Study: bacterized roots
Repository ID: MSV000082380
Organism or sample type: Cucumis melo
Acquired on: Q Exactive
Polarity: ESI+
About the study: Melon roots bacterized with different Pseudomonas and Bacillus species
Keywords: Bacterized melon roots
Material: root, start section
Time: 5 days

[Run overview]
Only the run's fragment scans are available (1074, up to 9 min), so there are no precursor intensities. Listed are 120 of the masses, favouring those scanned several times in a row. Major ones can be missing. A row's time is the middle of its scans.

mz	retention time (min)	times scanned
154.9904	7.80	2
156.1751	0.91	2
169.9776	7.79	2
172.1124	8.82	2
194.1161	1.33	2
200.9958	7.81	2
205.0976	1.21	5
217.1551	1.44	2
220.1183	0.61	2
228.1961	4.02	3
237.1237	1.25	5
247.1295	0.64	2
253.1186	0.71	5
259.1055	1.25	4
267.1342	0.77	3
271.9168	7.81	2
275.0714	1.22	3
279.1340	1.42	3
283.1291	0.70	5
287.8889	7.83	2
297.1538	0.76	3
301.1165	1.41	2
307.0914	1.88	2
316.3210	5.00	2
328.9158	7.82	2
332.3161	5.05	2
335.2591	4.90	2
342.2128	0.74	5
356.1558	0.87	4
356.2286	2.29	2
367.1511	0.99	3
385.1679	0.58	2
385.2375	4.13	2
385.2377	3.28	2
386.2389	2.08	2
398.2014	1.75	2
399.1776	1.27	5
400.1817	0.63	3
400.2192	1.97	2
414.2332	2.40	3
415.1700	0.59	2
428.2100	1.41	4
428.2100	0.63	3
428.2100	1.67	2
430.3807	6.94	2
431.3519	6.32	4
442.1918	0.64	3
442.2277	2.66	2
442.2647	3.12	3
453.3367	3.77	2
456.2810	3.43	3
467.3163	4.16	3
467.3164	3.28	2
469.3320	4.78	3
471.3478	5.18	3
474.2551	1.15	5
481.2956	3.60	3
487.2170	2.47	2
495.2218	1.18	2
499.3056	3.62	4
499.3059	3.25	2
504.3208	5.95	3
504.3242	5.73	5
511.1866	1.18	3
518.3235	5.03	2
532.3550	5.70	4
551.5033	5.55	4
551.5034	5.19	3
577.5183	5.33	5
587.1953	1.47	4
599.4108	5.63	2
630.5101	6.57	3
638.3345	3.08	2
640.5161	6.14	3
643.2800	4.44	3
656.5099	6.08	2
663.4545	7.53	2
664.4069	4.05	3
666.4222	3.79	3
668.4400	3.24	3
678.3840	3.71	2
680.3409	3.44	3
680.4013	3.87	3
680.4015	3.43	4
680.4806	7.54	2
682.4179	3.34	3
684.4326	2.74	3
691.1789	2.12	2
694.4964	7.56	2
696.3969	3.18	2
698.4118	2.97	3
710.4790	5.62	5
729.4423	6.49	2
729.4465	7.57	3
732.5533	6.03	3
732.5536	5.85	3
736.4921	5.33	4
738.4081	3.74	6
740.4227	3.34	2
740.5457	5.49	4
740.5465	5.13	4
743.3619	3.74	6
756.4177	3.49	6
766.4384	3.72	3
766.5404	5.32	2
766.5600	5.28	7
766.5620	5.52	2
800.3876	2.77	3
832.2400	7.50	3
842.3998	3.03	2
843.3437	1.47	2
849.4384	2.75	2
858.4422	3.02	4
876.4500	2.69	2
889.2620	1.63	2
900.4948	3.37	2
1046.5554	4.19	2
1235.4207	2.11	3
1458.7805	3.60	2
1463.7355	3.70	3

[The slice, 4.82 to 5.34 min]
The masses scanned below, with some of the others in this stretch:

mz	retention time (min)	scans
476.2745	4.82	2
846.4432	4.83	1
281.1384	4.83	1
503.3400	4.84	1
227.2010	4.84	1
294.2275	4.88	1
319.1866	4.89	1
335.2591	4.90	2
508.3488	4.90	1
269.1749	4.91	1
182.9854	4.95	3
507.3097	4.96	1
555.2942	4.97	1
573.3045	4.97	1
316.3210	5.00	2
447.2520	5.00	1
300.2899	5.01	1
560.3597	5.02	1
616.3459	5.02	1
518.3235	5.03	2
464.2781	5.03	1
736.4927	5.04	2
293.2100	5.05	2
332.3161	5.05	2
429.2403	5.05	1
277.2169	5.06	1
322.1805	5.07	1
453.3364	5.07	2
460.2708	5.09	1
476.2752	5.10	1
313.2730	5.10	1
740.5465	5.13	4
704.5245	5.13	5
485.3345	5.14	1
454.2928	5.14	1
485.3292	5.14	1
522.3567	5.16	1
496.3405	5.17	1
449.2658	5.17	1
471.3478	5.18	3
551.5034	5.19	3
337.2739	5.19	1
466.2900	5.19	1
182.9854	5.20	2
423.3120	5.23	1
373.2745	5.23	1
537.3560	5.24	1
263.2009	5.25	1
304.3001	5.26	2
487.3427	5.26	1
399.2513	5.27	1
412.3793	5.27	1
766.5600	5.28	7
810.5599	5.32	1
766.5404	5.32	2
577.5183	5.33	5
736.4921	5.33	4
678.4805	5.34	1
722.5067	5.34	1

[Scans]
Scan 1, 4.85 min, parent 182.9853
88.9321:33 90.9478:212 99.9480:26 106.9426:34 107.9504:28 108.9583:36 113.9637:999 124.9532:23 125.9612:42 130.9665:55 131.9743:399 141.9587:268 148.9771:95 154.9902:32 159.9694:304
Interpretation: Likely inorganic or metal-containing ion. Estimated probability 0.80.

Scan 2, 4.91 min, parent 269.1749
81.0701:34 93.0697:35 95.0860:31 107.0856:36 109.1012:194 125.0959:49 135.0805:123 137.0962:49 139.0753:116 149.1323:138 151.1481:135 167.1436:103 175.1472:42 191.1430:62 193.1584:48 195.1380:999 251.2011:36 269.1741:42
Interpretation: Ion C15H25O4+, likely [M+H]+ of C15H24O4; structure open. Estimated probability 0.85.
Peak formulas, by exact mass: 109.1012 C8H13+ | 125.0959 C8H13O+ | 135.0805 C9H11O+ | 137.0962 C9H13O+ | 139.0753 C8H11O2+ | 149.1323 C11H17+ | 151.1481 C11H19+ | 167.1436 C11H19O+ | 191.1430 C13H19O+ | 193.1584 C13H21O+ | 195.1380 C12H19O2+ | 269.1741 C15H25O4+ (precursor)

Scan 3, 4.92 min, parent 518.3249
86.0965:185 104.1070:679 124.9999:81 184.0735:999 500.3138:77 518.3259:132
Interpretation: [M+H]+ of LPC 18:3, C26H48NO7P (rule-based lipid annotation).
Peak formulas, by exact mass: 86.0965 C5H12N+ | 104.1070 C5H14NO+ | 124.9999 C2H6O4P+ | 184.0735 C5H15NO4P+ | 500.3138 C26H47NO6P+ | 518.3259 C26H49NO7P+ (precursor)

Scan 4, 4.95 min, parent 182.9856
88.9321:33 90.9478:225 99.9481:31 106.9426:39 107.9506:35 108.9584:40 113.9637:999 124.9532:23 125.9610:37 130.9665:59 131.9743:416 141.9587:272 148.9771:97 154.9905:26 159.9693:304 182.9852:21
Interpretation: Reads as iron adduct ion (FeC5H7N2O2+). Estimated probability 0.91.

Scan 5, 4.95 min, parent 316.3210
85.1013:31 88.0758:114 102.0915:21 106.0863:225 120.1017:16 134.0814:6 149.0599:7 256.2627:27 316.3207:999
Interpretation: Composition C19H42NO2+; not identified further. Estimated probability 1.00.
Peak formulas, by exact mass: 85.1013 C6H13+ | 256.2627 C16H34NO+ | 316.3207 C19H42NO2+ (precursor)

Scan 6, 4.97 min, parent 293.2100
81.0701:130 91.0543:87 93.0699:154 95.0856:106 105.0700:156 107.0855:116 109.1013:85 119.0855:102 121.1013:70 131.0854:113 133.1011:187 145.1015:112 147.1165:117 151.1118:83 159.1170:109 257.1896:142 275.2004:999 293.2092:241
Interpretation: Ion C18H29O3+, likely [M+H]+ of C18H28O3; structure open. Estimated probability 0.84.
Candidates for C18H28O3 [M+H]+, with the chance of each: 11% 10-OPDA, CCC=CCC1C=CC(=O)C1CCCCCCCC(=O)O | 11% 8-[3-oxo-2-[(E)-pent-2-enyl]cyclopenten-1-yl]octanoic acid, CCC=CCC1=C(CCCCCCCC(=O)O)CCC1=O | 78% something else
Peak formulas, by exact mass: 81.0701 C6H9+ | 91.0543 C7H7+ | 93.0699 C7H9+ | 95.0856 C7H11+ | 105.0700 C8H9+ | 107.0855 C8H11+ | 109.1013 C8H13+ | 119.0855 C9H11+ | 121.1013 C9H13+ | 131.0854 C10H11+ | 133.1011 C10H13+ | 145.1015 C11H13+ | 147.1165 C11H15+ | 151.1118 C10H15O+ | 159.1170 C12H15+ | 257.1896 C18H25O+ | 275.2004 C18H27O2+ | 293.2092 C18H29O3+ (precursor)

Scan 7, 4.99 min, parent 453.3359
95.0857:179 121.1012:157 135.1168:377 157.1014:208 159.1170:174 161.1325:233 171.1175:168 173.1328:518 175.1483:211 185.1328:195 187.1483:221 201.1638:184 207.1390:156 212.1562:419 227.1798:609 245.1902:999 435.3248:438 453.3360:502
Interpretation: Composition C30H45O3+; not identified further. Estimated probability 1.00.
Peak formulas, by exact mass: 95.0857 C7H11+ | 121.1012 C9H13+ | 135.1168 C10H15+ | 157.1014 C12H13+ | 159.1170 C12H15+ | 161.1325 C12H17+ | 171.1175 C13H15+ | 173.1328 C13H17+ | 175.1483 C13H19+ | 185.1328 C14H17+ | 187.1483 C14H19+ | 201.1638 C15H21+ | 207.1390 C13H19O2+ | 212.1562 C16H20+• | 227.1798 C17H23+ | 245.1902 C17H25O+ | 435.3248 C30H43O2+ | 453.3360 C30H45O3+ (precursor)

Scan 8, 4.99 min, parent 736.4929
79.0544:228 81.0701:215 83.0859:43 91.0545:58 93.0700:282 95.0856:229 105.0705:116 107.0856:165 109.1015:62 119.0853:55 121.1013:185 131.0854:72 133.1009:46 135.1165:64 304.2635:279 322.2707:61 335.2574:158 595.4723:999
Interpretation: [M+H]+ of PE 36:6, C41H70NO8P (rule-based lipid annotation).
Peak formulas, by exact mass: 79.0544 C6H7+ | 81.0701 C6H9+ | 83.0859 C6H11+ | 91.0545 C7H7+ | 93.0700 C7H9+ | 95.0856 C7H11+ | 105.0705 C8H9+ | 107.0856 C8H11+ | 109.1015 C8H13+ | 119.0853 C9H11+ | 121.1013 C9H13+ | 131.0854 C10H11+ | 133.1009 C10H13+ | 135.1165 C10H15+ | 304.2635 C20H34NO+ | 335.2574 C21H35O3+ | 595.4723 C39H63O4+

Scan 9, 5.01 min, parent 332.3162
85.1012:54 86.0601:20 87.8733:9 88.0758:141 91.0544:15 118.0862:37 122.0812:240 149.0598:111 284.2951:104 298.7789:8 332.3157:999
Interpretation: Ion C19H42NO3+, likely [M+H]+ of C19H41NO3; structure open. Estimated probability 0.77.
Candidates for C19H41NO3 [M+H]+, with the chance of each: 19% CCCCCCCCCCCCCCC[N+]([O-])(CCO)CCO (in silico) | 81% something else
Peak formulas, by exact mass: 85.1012 C6H13+ | 86.0601 C4H8NO+ | 88.0758 C4H10NO+ | 91.0544 C7H7+ | 118.0862 C5H12NO2+ | 122.0812 C4H12NO3+ | 284.2951 C18H38NO+ | 332.3157 C19H42NO3+ (precursor)

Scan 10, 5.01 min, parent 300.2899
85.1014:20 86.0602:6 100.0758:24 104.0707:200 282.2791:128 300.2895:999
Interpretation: Ion C18H38NO2+, likely [M+H]+ of C18H37NO2; structure open. Estimated probability 0.86.
Peak formulas, by exact mass: 85.1014 C6H13+ | 100.0758 C5H10NO+ | 104.0707 C4H10NO2+ | 282.2791 C18H36NO+ | 300.2895 C18H38NO2+ (precursor)

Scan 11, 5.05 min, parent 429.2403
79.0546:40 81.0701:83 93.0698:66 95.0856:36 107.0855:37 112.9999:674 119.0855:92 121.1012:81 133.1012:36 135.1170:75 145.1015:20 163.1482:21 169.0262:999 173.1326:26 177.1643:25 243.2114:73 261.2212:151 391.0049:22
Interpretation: Composition C22H38O6P+; not identified further. Another ion of the same compound would help confirm this. Estimated probability 0.96.
Peak formulas, by exact mass: 81.0701 C6H9+ | 93.0698 C7H9+ | 112.9999 CH6O4P+ | 119.0855 C9H11+ | 121.1012 C9H13+ | 135.1170 C10H15+ | 169.0262 C4H10O5P+ | 243.2114 C18H27+ | 261.2212 C18H29O+

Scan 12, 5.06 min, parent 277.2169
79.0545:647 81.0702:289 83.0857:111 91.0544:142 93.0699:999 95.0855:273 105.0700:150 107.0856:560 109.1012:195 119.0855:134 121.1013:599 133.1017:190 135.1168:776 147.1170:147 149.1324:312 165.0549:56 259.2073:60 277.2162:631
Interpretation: Composition C18H29O2+; not identified further. Estimated probability 1.00.
Peak formulas, by exact mass: 79.0545 C6H7+ | 81.0702 C6H9+ | 83.0857 C6H11+ | 91.0544 C7H7+ | 93.0699 C7H9+ | 95.0855 C7H11+ | 105.0700 C8H9+ | 107.0856 C8H11+ | 109.1012 C8H13+ | 119.0855 C9H11+ | 121.1013 C9H13+ | 133.1017 C10H13+ | 135.1168 C10H15+ | 147.1170 C11H15+ | 149.1324 C11H17+ | 277.2162 C18H29O2+ (precursor)

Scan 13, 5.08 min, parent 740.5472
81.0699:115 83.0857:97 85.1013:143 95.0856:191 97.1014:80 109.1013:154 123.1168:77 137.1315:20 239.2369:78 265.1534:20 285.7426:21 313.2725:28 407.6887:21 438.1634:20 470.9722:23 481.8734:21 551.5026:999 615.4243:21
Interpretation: Lipid: PG 32:0 (C38H75O10P, [M+NH4]+).
Peak formulas, by exact mass: 81.0699 C6H9+ | 83.0857 C6H11+ | 85.1013 C6H13+ | 95.0856 C7H11+ | 97.1014 C7H13+ | 109.1013 C8H13+ | 123.1168 C9H15+ | 239.2369 C16H31O+ | 551.5026 C35H67O4+

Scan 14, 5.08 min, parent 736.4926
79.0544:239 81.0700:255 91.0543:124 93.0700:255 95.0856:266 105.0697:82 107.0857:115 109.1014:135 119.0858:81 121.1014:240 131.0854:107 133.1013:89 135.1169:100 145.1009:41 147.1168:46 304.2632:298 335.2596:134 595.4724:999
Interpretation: Lipid: PE 36:6 (C41H70NO8P, [M+H]+).
Peak formulas, by exact mass: 79.0544 C6H7+ | 81.0700 C6H9+ | 91.0543 C7H7+ | 93.0700 C7H9+ | 95.0856 C7H11+ | 105.0697 C8H9+ | 107.0857 C8H11+ | 109.1014 C8H13+ | 119.0858 C9H11+ | 121.1014 C9H13+ | 131.0854 C10H11+ | 133.1013 C10H13+ | 135.1169 C10H15+ | 145.1009 C11H13+ | 147.1168 C11H15+ | 304.2632 C20H34NO+ | 335.2596 C21H35O3+ | 595.4724 C39H63O4+

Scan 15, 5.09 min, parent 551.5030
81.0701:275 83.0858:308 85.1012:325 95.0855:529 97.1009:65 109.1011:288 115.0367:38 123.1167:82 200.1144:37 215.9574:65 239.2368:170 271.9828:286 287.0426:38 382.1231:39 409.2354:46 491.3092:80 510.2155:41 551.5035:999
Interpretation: Composition C35H67O4+; not identified further. Estimated probability 0.96. Likely class: Glycerolipids.
Peak formulas, by exact mass: 81.0701 C6H9+ | 83.0858 C6H11+ | 85.1012 C6H13+ | 95.0855 C7H11+ | 97.1009 C7H13+ | 109.1011 C8H13+ | 123.1167 C9H15+ | 239.2368 C16H31O+ | 551.5035 C35H67O4+ (precursor)

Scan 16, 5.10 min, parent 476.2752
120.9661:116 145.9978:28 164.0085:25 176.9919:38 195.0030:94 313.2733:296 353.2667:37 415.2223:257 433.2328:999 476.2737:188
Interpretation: [M+Na]+ of LPE 16:0, C21H44NO7P; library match, given at the level the spectrum supports. Compound class: lysophosphatidylethanolamine.
Peak formulas, by exact mass: 145.9978 C2H6NNaO3P+ | 164.0085 C2H8NNaO4P+ | 176.9919 C3H7NaO5P+ | 195.0030 C3H9NaO6P+ | 313.2733 C19H37O3+ | 353.2667 C19H38NaO4+ | 415.2223 C19H37NaO6P+ | 433.2328 C19H39NaO7P+ | 476.2737 C21H44NNaO7P+ (precursor)

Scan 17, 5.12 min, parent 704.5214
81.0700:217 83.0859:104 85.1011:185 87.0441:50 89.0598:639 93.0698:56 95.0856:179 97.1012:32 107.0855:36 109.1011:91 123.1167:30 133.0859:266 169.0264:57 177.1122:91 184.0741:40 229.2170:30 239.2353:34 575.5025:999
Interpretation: Ion C38H75NO8P+, likely [M+NH4]+ of C38H71O8P; structure open. Estimated probability 0.73. Likely class: Glycerophospholipids.
Peak formulas, by exact mass: 81.0700 C6H9+ | 83.0859 C6H11+ | 85.1011 C6H13+ | 87.0441 C4H7O2+ | 93.0698 C7H9+ | 95.0856 C7H11+ | 109.1011 C8H13+ | 169.0264 C4H10O5P+ | 184.0741 C5H15NO4P+ | 575.5025 C37H67O4+

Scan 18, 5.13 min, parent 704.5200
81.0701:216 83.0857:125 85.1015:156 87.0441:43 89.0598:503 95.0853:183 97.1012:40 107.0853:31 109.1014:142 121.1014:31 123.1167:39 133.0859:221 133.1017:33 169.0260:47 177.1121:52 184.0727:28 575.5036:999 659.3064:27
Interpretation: Ion C38H75NO8P+, likely [M+NH4]+ of C38H71O8P; structure open. Estimated probability 0.73. Likely class: Glycerophospholipids.
Peak formulas, by exact mass: 81.0701 C6H9+ | 83.0857 C6H11+ | 85.1015 C6H13+ | 87.0441 C4H7O2+ | 95.0853 C7H11+ | 97.1012 C7H13+ | 109.1014 C8H13+ | 169.0260 C4H10O5P+ | 575.5036 C37H67O4+

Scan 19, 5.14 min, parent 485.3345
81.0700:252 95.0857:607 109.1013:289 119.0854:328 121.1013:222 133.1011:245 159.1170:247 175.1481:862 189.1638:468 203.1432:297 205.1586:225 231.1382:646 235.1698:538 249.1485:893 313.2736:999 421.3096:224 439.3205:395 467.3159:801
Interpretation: Low-mass fragments fit 159.1170 C12H15+, 133.1011 C10H13+, 121.1013 C9H13+, 119.0854 C9H11+, 109.1013 C8H13+, 95.0857 C7H11+, 81.0700 C6H9+. Ranked ion formulas (unconfirmed): C22H50N2O7P+, score 0.11.

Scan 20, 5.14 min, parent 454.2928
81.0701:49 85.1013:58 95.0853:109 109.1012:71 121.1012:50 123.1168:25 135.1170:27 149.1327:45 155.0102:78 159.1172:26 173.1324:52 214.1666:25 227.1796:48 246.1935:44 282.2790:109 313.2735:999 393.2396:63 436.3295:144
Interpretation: Appears at about the same time as scan 16, and together they fit one molecule, C21H44NO7P, as [M+Na]+ there and [M+H]+ here. LPE 16:0, C21H44NO7P, [M+H]+; lysophosphatidylethanolamine by its class-specific fragments.
Peak formulas, by exact mass: 81.0701 C6H9+ | 85.1013 C6H13+ | 95.0853 C7H11+ | 109.1012 C8H13+ | 121.1012 C9H13+ | 149.1327 C11H17+ | 155.0102 C3H8O5P+ | 173.1324 C13H17+ | 227.1796 C17H23+ | 282.2790 C18H36NO+ | 313.2735 C19H37O3+ | 393.2396 C19H38O6P+

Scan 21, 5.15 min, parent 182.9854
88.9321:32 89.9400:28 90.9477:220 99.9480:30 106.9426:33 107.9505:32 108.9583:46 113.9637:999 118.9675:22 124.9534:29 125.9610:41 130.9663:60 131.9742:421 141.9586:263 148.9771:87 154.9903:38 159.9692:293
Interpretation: Reads as iron adduct ion (FeC5H7N2O2+). Estimated probability 0.91.

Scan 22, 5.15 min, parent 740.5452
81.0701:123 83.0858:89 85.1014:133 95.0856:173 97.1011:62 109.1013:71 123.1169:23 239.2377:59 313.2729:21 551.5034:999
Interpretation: Level 3: PG 32:0 | C38H75O10P | [M+NH4]+.
Peak formulas, by exact mass: 81.0701 C6H9+ | 83.0858 C6H11+ | 85.1014 C6H13+ | 95.0856 C7H11+ | 97.1011 C7H13+ | 109.1013 C8H13+ | 239.2377 C16H31O+ | 551.5034 C35H67O4+

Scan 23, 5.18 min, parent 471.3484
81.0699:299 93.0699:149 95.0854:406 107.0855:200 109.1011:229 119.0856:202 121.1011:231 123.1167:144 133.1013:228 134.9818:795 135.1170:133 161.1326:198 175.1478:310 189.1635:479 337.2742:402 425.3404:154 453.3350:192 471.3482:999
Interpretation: Composition C30H47O4+; not identified further. A better scan would help confirm this. Estimated probability 0.95.
Peak formulas, by exact mass: 81.0699 C6H9+ | 93.0699 C7H9+ | 95.0854 C7H11+ | 107.0855 C8H11+ | 109.1011 C8H13+ | 119.0856 C9H11+ | 121.1011 C9H13+ | 123.1167 C9H15+ | 133.1013 C10H13+ | 135.1170 C10H15+ | 161.1326 C12H17+ | 175.1478 C13H19+ | 189.1635 C14H21+ | 337.2742 C21H37O3+ | 425.3404 C29H45O2+ | 453.3350 C30H45O3+ | 471.3482 C30H47O4+ (precursor)

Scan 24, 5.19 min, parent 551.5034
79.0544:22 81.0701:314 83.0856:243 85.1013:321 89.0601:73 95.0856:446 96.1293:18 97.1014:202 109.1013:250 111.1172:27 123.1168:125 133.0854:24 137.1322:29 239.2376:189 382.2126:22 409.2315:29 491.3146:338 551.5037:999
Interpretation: Ion formula probably C35H67O4+.
Peak formulas, by exact mass: 79.0544 C6H7+ | 81.0701 C6H9+ | 83.0856 C6H11+ | 85.1013 C6H13+ | 95.0856 C7H11+ | 97.1014 C7H13+ | 109.1013 C8H13+ | 111.1172 C8H15+ | 123.1168 C9H15+ | 137.1322 C10H17+ | 239.2376 C16H31O+ | 551.5037 C35H67O4+ (precursor)

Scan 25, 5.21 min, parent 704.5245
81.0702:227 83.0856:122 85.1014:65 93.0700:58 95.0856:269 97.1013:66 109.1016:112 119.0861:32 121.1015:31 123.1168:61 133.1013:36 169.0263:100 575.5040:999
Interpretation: Tentatively CCCCCC=CCC=CCCCCCCCC(=O)OC(COC(=O)CCCCCCCCCCCCCCC)COP(=O)(O)OC or a related isomer (C38H71O8P, [M+NH4]+). Estimated probability 0.55. Likely class: Glycerophospholipids.
Peak formulas, by exact mass: 81.0702 C6H9+ | 83.0856 C6H11+ | 85.1014 C6H13+ | 93.0700 C7H9+ | 95.0856 C7H11+ | 97.1013 C7H13+ | 109.1016 C8H13+ | 123.1168 C9H15+ | 169.0263 C4H10O5P+ | 575.5040 C37H67O4+

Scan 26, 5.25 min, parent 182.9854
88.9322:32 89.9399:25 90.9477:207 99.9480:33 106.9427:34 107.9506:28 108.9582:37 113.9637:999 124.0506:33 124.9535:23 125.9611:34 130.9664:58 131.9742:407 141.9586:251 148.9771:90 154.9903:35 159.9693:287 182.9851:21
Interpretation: Likely inorganic or metal-containing ion. Estimated probability 0.80.

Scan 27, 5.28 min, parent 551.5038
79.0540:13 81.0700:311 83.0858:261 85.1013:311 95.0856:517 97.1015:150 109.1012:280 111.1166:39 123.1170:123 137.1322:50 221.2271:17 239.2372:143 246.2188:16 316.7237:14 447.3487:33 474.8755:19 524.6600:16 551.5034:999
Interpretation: Ion formula probably C35H67O4+. Estimated probability 0.70. Likely class: Glycerolipids.
Peak formulas, by exact mass: 81.0700 C6H9+ | 83.0858 C6H11+ | 85.1013 C6H13+ | 95.0856 C7H11+ | 97.1015 C7H13+ | 109.1012 C8H13+ | 111.1166 C8H15+ | 123.1170 C9H15+ | 137.1322 C10H17+ | 239.2372 C16H31O+ | 551.5034 C35H67O4+ (precursor)

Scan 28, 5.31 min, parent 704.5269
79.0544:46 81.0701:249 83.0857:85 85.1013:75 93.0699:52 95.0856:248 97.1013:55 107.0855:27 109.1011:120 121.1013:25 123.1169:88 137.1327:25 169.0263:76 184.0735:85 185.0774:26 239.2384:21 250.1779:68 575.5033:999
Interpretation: Tentatively CCCCCC=CCC=CCCCCCCCC(=O)OC(COC(=O)CCCCCCCCCCCCCCC)COP(=O)(O)OC or a related isomer (C38H71O8P, [M+NH4]+). Estimated probability 0.55. Likely class: Glycerophospholipids.
Peak formulas, by exact mass: 79.0544 C6H7+ | 81.0701 C6H9+ | 83.0857 C6H11+ | 85.1013 C6H13+ | 93.0699 C7H9+ | 95.0856 C7H11+ | 97.1013 C7H13+ | 109.1011 C8H13+ | 123.1169 C9H15+ | 169.0263 C4H10O5P+ | 184.0735 C5H15NO4P+ | 575.5033 C37H67O4+

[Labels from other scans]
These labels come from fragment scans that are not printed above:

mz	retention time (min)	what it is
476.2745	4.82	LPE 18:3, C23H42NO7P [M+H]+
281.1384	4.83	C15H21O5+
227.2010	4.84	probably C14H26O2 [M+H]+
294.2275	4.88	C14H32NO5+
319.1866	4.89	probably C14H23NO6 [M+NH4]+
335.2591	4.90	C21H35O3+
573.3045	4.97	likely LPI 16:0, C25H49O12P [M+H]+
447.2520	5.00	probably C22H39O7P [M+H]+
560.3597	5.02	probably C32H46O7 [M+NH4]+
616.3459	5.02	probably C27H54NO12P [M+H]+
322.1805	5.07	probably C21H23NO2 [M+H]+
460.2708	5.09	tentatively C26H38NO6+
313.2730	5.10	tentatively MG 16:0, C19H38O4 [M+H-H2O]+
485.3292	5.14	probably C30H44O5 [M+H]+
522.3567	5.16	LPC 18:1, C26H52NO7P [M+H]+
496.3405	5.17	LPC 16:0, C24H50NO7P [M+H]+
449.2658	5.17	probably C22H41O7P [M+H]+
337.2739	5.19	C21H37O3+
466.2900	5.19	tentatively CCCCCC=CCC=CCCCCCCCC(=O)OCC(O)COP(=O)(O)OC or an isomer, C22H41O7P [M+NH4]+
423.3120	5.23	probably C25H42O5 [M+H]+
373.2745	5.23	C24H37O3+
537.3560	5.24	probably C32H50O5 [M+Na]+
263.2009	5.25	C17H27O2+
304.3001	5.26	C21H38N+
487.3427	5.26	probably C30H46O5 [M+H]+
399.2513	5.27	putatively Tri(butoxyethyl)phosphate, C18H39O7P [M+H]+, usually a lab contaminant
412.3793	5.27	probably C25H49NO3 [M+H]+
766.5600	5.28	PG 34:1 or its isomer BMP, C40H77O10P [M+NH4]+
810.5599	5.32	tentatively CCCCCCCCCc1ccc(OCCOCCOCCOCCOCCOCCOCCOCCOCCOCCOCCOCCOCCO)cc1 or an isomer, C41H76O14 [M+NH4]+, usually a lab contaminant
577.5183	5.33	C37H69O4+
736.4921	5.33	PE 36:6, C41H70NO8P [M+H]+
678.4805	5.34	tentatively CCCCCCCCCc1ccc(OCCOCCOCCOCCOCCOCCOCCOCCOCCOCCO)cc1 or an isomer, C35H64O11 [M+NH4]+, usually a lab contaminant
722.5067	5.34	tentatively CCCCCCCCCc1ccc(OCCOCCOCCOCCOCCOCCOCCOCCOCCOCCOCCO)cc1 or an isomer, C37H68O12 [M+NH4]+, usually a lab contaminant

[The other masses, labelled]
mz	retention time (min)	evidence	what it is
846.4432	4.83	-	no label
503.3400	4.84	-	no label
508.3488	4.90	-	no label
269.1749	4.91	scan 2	probably C15H24O4 [M+H]+
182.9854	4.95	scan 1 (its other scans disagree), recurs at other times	probably an inorganic or metal-containing ion (perhaps background, or a peak's tail)
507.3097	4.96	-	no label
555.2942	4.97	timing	probably [M+H-H2O]+ of the molecule that gives 573.3045 (likely LPI 16:0)
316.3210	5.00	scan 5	C19H42NO2+
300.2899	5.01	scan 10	probably C18H37NO2 [M+H]+
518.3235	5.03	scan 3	LPC 18:3, C26H48NO7P [M+H]+
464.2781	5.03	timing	probably [M+NH4]+ of the molecule that gives 447.2520 (C22H39O7P)
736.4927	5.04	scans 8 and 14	PE 36:6, C41H70NO8P [M+H]+
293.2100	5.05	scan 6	probably C18H28O3 [M+H]+
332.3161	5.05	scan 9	probably C19H41NO3 [M+H]+
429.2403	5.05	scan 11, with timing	probably [M+H-H2O]+ of the molecule that gives 447.2520 (C22H39O7P)
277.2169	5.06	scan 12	C18H29O2+
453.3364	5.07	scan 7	C30H45O3+
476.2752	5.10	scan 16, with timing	probably [M+Na]+ of the molecule that gives 454.2928 (LPE 16:0)
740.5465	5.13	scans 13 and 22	PG 32:0 or its isomer BMP, C38H75O10P [M+NH4]+
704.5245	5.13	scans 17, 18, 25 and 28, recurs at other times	tentatively CCCCCC=CCC=CCCCCCCCC(=O)OC(COC(=O)CCCCCCCCCCCCCCC)COP(=O)(O)OC or an isomer, C38H71O8P [M+NH4]+ (perhaps background, or a peak's tail)
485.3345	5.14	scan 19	no label
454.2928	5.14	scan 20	LPE 16:0, C21H44NO7P [M+H]+
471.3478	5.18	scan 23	probably C30H47O4+
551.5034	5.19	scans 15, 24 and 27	C35H67O4+
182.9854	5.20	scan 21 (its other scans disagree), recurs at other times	probably an iron adduct ion (perhaps background, or a peak's tail)
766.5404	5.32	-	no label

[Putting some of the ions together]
- At 4.97 min, 2 masses probably come from one molecule, likely LPI 16:0 (C25H49O12P): 573.3045 [M+H]+ and 555.2942 [M+H-H2O]+.
- At 5.00 min, 3 masses probably come from one molecule, C22H39O7P: 447.2520 [M+H]+, 464.2781 [M+NH4]+ and 429.2403 [M+H-H2O]+.
- At 5.14 min, 2 masses probably come from one molecule, LPE 16:0 (C21H44NO7P): 454.2928 [M+H]+ and 476.2752 [M+Na]+.